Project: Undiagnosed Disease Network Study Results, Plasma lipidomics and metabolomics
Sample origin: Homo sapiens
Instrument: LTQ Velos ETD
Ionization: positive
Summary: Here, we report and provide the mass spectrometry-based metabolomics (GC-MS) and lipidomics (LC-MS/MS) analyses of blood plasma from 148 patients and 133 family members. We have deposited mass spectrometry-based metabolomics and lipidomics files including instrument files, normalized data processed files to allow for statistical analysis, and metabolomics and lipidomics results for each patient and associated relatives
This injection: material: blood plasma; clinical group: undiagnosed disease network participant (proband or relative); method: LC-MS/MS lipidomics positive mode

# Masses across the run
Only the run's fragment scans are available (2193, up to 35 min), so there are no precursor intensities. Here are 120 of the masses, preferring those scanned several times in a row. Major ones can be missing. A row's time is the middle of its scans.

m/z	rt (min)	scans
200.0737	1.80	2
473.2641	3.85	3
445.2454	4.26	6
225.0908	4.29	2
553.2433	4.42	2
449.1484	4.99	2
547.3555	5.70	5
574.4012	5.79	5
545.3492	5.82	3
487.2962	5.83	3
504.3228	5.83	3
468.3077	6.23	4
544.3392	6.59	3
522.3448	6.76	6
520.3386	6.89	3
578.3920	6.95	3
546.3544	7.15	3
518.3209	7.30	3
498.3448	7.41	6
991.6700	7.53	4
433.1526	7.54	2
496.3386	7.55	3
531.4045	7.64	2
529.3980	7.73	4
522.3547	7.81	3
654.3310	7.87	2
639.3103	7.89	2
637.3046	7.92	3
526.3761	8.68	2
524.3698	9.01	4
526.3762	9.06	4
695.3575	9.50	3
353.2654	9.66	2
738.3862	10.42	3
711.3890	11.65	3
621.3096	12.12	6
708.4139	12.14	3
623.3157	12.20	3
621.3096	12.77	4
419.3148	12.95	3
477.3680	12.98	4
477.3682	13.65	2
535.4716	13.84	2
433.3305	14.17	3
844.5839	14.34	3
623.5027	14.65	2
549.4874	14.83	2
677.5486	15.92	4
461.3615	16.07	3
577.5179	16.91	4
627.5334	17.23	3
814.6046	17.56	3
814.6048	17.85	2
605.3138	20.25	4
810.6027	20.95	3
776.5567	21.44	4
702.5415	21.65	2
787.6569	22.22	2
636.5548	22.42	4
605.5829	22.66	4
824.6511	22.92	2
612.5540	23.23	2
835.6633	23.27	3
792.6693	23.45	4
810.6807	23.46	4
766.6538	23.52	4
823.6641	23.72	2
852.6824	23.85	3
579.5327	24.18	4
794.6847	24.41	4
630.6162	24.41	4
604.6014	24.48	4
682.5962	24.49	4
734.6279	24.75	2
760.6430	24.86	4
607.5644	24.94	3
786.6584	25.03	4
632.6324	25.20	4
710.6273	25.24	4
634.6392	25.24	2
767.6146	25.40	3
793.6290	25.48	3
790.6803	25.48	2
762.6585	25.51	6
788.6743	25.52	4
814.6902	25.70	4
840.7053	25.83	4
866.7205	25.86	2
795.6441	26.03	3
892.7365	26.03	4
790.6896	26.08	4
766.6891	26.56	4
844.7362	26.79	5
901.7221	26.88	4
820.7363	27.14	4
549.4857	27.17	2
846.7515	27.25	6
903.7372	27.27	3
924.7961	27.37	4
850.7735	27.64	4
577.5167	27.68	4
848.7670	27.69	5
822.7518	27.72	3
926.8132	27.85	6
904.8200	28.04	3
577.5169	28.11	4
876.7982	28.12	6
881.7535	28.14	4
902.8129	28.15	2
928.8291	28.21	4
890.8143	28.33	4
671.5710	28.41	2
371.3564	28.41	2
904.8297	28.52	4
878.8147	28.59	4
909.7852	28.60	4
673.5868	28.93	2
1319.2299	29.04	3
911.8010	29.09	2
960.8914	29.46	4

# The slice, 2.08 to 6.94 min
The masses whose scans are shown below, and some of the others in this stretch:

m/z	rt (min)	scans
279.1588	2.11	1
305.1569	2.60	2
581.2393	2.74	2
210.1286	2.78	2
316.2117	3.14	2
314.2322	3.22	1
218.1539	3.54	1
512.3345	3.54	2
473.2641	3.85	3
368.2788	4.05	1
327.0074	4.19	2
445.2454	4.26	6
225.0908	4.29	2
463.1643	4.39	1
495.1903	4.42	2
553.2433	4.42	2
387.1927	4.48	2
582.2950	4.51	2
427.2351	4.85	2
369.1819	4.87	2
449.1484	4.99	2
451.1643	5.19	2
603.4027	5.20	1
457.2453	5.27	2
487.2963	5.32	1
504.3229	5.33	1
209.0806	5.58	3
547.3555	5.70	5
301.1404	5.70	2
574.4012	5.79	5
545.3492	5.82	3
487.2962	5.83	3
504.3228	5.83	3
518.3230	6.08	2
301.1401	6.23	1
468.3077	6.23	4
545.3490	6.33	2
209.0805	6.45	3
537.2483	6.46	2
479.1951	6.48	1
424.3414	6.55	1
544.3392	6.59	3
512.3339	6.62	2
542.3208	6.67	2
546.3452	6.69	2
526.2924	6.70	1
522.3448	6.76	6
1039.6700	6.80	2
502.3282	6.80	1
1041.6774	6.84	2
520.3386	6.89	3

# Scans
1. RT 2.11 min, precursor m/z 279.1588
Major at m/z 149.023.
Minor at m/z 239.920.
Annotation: C16H23O4+; most likely C16H22O4 as [M+H]+. No structure assigned.

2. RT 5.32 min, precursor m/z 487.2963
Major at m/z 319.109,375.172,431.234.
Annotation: Losses from the precursor: C4H8 to 431.234. Assigned ions: 375.172 C21H28O4P+, 319.109 C17H20O4P+. [M+H]+ of C29H43O4P; best candidate, uncertain: CC(C)(C)c1cc2c(c(C(C)(C)C)c1)OP(=O)(O)Oc1c(cc(C(C)(C)C)cc1C(C)(C)C)C2.
Possible structures for C29H43O4P [M+H]+ (probability): 54% CC(C)(C)c1cc2c(c(C(C)(C)C)c1)OP(=O)(O)Oc1c(cc(C(C)(C)C)cc1C(C)(C)C)C2 | 4% CC(C)(C)c1ccc2c(C(C)(C)C)c1Cc1c(C(C)(C)C)ccc(c1C(C)(C)C)OP(=O)(O)O2 | 4% COP1(=O)Oc2c(cc(C(C)(C)C)cc2C(C)(C)C)-c2cc(C(C)(C)C)cc(C(C)(C)C)c2O1 | 4% CC(C)(C)c1cc2c(c(C(C)(C)C)c1)Cc1c(cc(C(C)(C)C)cc1C(C)(C)C)OP(=O)(O)O2 | 34% not listed

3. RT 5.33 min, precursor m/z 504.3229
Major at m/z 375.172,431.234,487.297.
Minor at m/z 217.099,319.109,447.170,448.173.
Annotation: Elutes with scan 2, and together they fit one molecule, C29H43O4P, as [M+H]+ there and [M+NH4]+ here. That would make the ion C29H47NO4P+.
Possible structures for C29H43O4P [M+NH4]+ (probability): 47% CC(C)(C)c1cc2c(c(C(C)(C)C)c1)OP(=O)(O)Oc1c(cc(C(C)(C)C)cc1C(C)(C)C)C2 | 53% not listed

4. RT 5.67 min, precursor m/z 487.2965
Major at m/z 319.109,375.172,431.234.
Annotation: Losses from the precursor: C4H8 to 431.234. [M+H]+ of C29H43O4P; best candidate, uncertain: CC(C)(C)c1cc2c(c(C(C)(C)C)c1)OP(=O)(O)Oc1c(cc(C(C)(C)C)cc1C(C)(C)C)C2. Class: Organic phosphoric acids and derivatives.
Possible structures for C29H43O4P [M+H]+ (probability): 54% CC(C)(C)c1cc2c(c(C(C)(C)C)c1)OP(=O)(O)Oc1c(cc(C(C)(C)C)cc1C(C)(C)C)C2 | 4% CC(C)(C)c1ccc2c(C(C)(C)C)c1Cc1c(C(C)(C)C)ccc(c1C(C)(C)C)OP(=O)(O)O2 | 4% COP1(=O)Oc2c(cc(C(C)(C)C)cc2C(C)(C)C)-c2cc(C(C)(C)C)cc(C(C)(C)C)c2O1 | 4% CC(C)(C)c1cc2c(c(C(C)(C)C)c1)Cc1c(cc(C(C)(C)C)cc1C(C)(C)C)OP(=O)(O)O2 | 34% not listed

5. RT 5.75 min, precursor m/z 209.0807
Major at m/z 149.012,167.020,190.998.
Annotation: Tentative composition C11H13O4+. A better scan would help confirm this. Some main peaks are unassigned, so the spectrum may be mixed.

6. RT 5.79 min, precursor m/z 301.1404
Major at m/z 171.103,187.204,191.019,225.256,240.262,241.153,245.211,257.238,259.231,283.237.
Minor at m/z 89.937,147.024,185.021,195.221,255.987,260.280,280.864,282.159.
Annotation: Tentative composition C16H22NaO4+. A better scan would help confirm this.

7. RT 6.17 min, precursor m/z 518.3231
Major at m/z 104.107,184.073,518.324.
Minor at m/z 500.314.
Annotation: Fragments: 500.314 C26H47NO6P+, 184.073 C5H15NO4P+, 104.107 C5H14NO+. [M+H]+ of LPC 18:3, C26H48NO7P (rule-based lipid annotation).

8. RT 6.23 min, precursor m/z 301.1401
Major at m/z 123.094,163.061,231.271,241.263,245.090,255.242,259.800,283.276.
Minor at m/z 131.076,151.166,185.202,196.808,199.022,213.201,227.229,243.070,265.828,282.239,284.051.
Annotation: Ion formula C16H22NaO4+; adduct and structure open. This ion alone may not settle the call.

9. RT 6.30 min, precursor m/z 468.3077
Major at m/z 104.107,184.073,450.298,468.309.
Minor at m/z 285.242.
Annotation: Assigned product ions: 450.298 C22H45NO6P+, 285.242 C17H33O3+, 184.073 C5H15NO4P+, 104.107 C5H14NO+. lysophosphatidylcholine; LPC 14:0; C22H46NO7P; [M+H]+.

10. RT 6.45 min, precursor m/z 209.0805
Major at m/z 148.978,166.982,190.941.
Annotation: Tentative composition C11H13O4+. Some main peaks are unassigned, so the spectrum may be mixed.

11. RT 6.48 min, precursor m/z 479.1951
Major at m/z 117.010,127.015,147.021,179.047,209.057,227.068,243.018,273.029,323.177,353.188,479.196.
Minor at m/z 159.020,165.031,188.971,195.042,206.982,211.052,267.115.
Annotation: Fragment formulas: 273.029 C7H15O7P2+, 243.018 C6H13O6P2+, 209.057 C7H14O5P+, 179.047 C6H12O4P+, 147.021 C5H8O3P+, 127.015 C2H8O4P+. C21H37O8P2+; most likely C21H36O8P2 as [M+H]+. No structure assigned.
Possible structures for C21H36O8P2 [M+H]+ (probability): 13% COP(=O)(OC)OCC1(CO)COP(Oc2ccc(C(C)(C)C)cc2C(C)(C)C)OC1 (in silico) | 87% not listed

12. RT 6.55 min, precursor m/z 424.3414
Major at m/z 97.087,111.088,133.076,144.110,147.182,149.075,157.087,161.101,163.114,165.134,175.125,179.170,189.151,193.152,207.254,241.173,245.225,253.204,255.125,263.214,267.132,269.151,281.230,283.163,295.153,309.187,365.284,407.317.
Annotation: Tentative composition C25H46NO4+.

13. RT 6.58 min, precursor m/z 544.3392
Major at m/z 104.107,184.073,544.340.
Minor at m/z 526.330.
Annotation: Peaks explained: 526.330 C28H49NO6P+, 184.073 C5H15NO4P+, 104.107 C5H14NO+. Level 3: LPC 20:4 | C28H50NO7P | [M+H]+.

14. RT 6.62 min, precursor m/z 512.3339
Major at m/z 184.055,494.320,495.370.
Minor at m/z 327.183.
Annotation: Tentative composition C24H51NO8P+. This ion alone may not settle the call.

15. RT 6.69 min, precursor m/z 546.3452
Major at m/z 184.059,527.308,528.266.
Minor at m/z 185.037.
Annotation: Ion formula C28H51NO7P+; adduct and structure open. The selected precursor is its M+2 isotope peak.

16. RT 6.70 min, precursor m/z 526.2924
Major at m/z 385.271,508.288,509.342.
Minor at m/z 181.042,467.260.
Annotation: Tentative composition C30H36N7O2+. A better scan would help confirm this.

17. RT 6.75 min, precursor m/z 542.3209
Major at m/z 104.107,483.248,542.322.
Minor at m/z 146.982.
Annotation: Assigned ions: 483.248 C23H41NaO7P+, 104.107 C5H14NO+. C26H50NNaO7P+; most likely C26H50NO7P as [M+Na]+. No structure assigned. Class: Glycerophospholipids.

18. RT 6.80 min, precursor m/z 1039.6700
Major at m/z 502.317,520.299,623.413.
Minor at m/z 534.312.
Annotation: Tentative composition C52H101N2O14P2+. A better scan would help confirm this. Some main peaks are unassigned, so the spectrum may be mixed.

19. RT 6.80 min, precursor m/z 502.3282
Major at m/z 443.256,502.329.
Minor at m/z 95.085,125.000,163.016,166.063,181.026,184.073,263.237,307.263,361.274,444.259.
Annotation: Losses from the precursor: C3H9N to 443.256. Assigned product ions: 443.256 C23H40O6P+, 184.073 C5H15NO4P+, 181.026 C5H10O5P+, 166.063 C5H13NO3P+, 163.016 C5H8O4P+, 125.000 C2H6O4P+. Tentative composition C26H49NO6P+.

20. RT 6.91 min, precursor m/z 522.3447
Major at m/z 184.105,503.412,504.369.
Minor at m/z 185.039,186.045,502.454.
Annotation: Ion formula C26H51NO7P+; adduct and structure open. The selected precursor is its M+2 isotope peak.

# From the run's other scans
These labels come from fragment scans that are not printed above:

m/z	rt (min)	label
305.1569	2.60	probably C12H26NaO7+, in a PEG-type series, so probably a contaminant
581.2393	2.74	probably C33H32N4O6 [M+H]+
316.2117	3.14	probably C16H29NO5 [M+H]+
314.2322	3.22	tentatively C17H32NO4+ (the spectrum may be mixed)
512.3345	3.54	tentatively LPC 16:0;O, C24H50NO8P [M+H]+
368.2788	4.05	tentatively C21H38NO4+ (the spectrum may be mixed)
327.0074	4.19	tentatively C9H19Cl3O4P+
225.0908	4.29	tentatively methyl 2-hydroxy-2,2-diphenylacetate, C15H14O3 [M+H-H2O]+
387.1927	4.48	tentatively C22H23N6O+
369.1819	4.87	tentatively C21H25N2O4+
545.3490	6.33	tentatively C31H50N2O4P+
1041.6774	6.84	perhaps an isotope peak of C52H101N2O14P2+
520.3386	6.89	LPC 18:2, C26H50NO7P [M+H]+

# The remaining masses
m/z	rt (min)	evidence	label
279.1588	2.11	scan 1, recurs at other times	probably C16H22O4 [M+H]+ (perhaps background, or a peak's tail)
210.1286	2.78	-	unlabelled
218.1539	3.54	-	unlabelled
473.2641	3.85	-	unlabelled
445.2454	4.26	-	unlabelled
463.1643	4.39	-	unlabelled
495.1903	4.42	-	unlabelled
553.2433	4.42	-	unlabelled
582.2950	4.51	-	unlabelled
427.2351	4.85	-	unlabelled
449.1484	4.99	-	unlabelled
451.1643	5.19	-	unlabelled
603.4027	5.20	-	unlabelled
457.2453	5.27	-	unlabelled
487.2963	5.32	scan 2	tentatively CC(C)(C)c1cc2c(c(C(C)(C)C)c1)OP(=O)(O)Oc1c(cc(C(C)(C)C)cc1C(C)(C)C)C2, C29H43O4P [M+H]+, usually a lab contaminant
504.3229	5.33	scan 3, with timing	probably [M+NH4]+ of the molecule that gives 487.2963 (C29H43O4P), usually a lab contaminant
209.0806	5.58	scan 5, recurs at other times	tentatively C11H13O4+ (the spectrum may be mixed) (perhaps background, or a peak's tail)
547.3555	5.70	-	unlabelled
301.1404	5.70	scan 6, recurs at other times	tentatively C16H22NaO4+ (perhaps background, or a peak's tail)
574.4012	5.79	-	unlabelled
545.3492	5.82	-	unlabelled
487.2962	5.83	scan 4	tentatively CC(C)(C)c1cc2c(c(C(C)(C)C)c1)OP(=O)(O)Oc1c(cc(C(C)(C)C)cc1C(C)(C)C)C2, C29H43O4P [M+H]+, usually a lab contaminant
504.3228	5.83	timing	probably [M+NH4]+ of the molecule that gives 487.2962 (C29H43O4P), usually a lab contaminant
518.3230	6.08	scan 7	LPC 18:3, C26H48NO7P [M+H]+
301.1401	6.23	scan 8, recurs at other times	probably C16H22NaO4+ (perhaps background, or a peak's tail)
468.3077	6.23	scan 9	LPC 14:0, C22H46NO7P [M+H]+
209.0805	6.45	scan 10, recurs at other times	tentatively C11H13O4+ (the spectrum may be mixed) (perhaps background, or a peak's tail)
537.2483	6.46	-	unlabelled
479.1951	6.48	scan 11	probably C21H36O8P2 [M+H]+
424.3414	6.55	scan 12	tentatively C25H46NO4+
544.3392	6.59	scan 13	LPC 20:4, C28H50NO7P [M+H]+
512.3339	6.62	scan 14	tentatively C24H51NO8P+
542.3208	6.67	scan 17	probably C26H50NO7P [M+Na]+
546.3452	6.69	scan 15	perhaps an isotope peak of C28H51NO7P+
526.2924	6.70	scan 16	tentatively C30H36N7O2+
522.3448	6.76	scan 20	perhaps an isotope peak of C26H51NO7P+
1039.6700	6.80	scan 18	tentatively C52H101N2O14P2+ (the spectrum may be mixed)
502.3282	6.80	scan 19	tentatively C26H49NO6P+

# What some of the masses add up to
- At 5.32 min, 2 masses probably come from one molecule, tentatively CC(C)(C)c1cc2c(c(C(C)(C)C)c1)OP(=O)(O)Oc1c(cc(C(C)(C)C)cc1C(C)(C)C)C2 (C29H43O4P), usually a lab contaminant: 487.2963 [M+H]+ and 504.3229 [M+NH4]+.
- At 5.83 min, 2 masses probably come from one molecule, tentatively CC(C)(C)c1cc2c(c(C(C)(C)C)c1)OP(=O)(O)Oc1c(cc(C(C)(C)C)cc1C(C)(C)C)C2 (C29H43O4P), usually a lab contaminant: 487.2962 [M+H]+ and 504.3228 [M+NH4]+.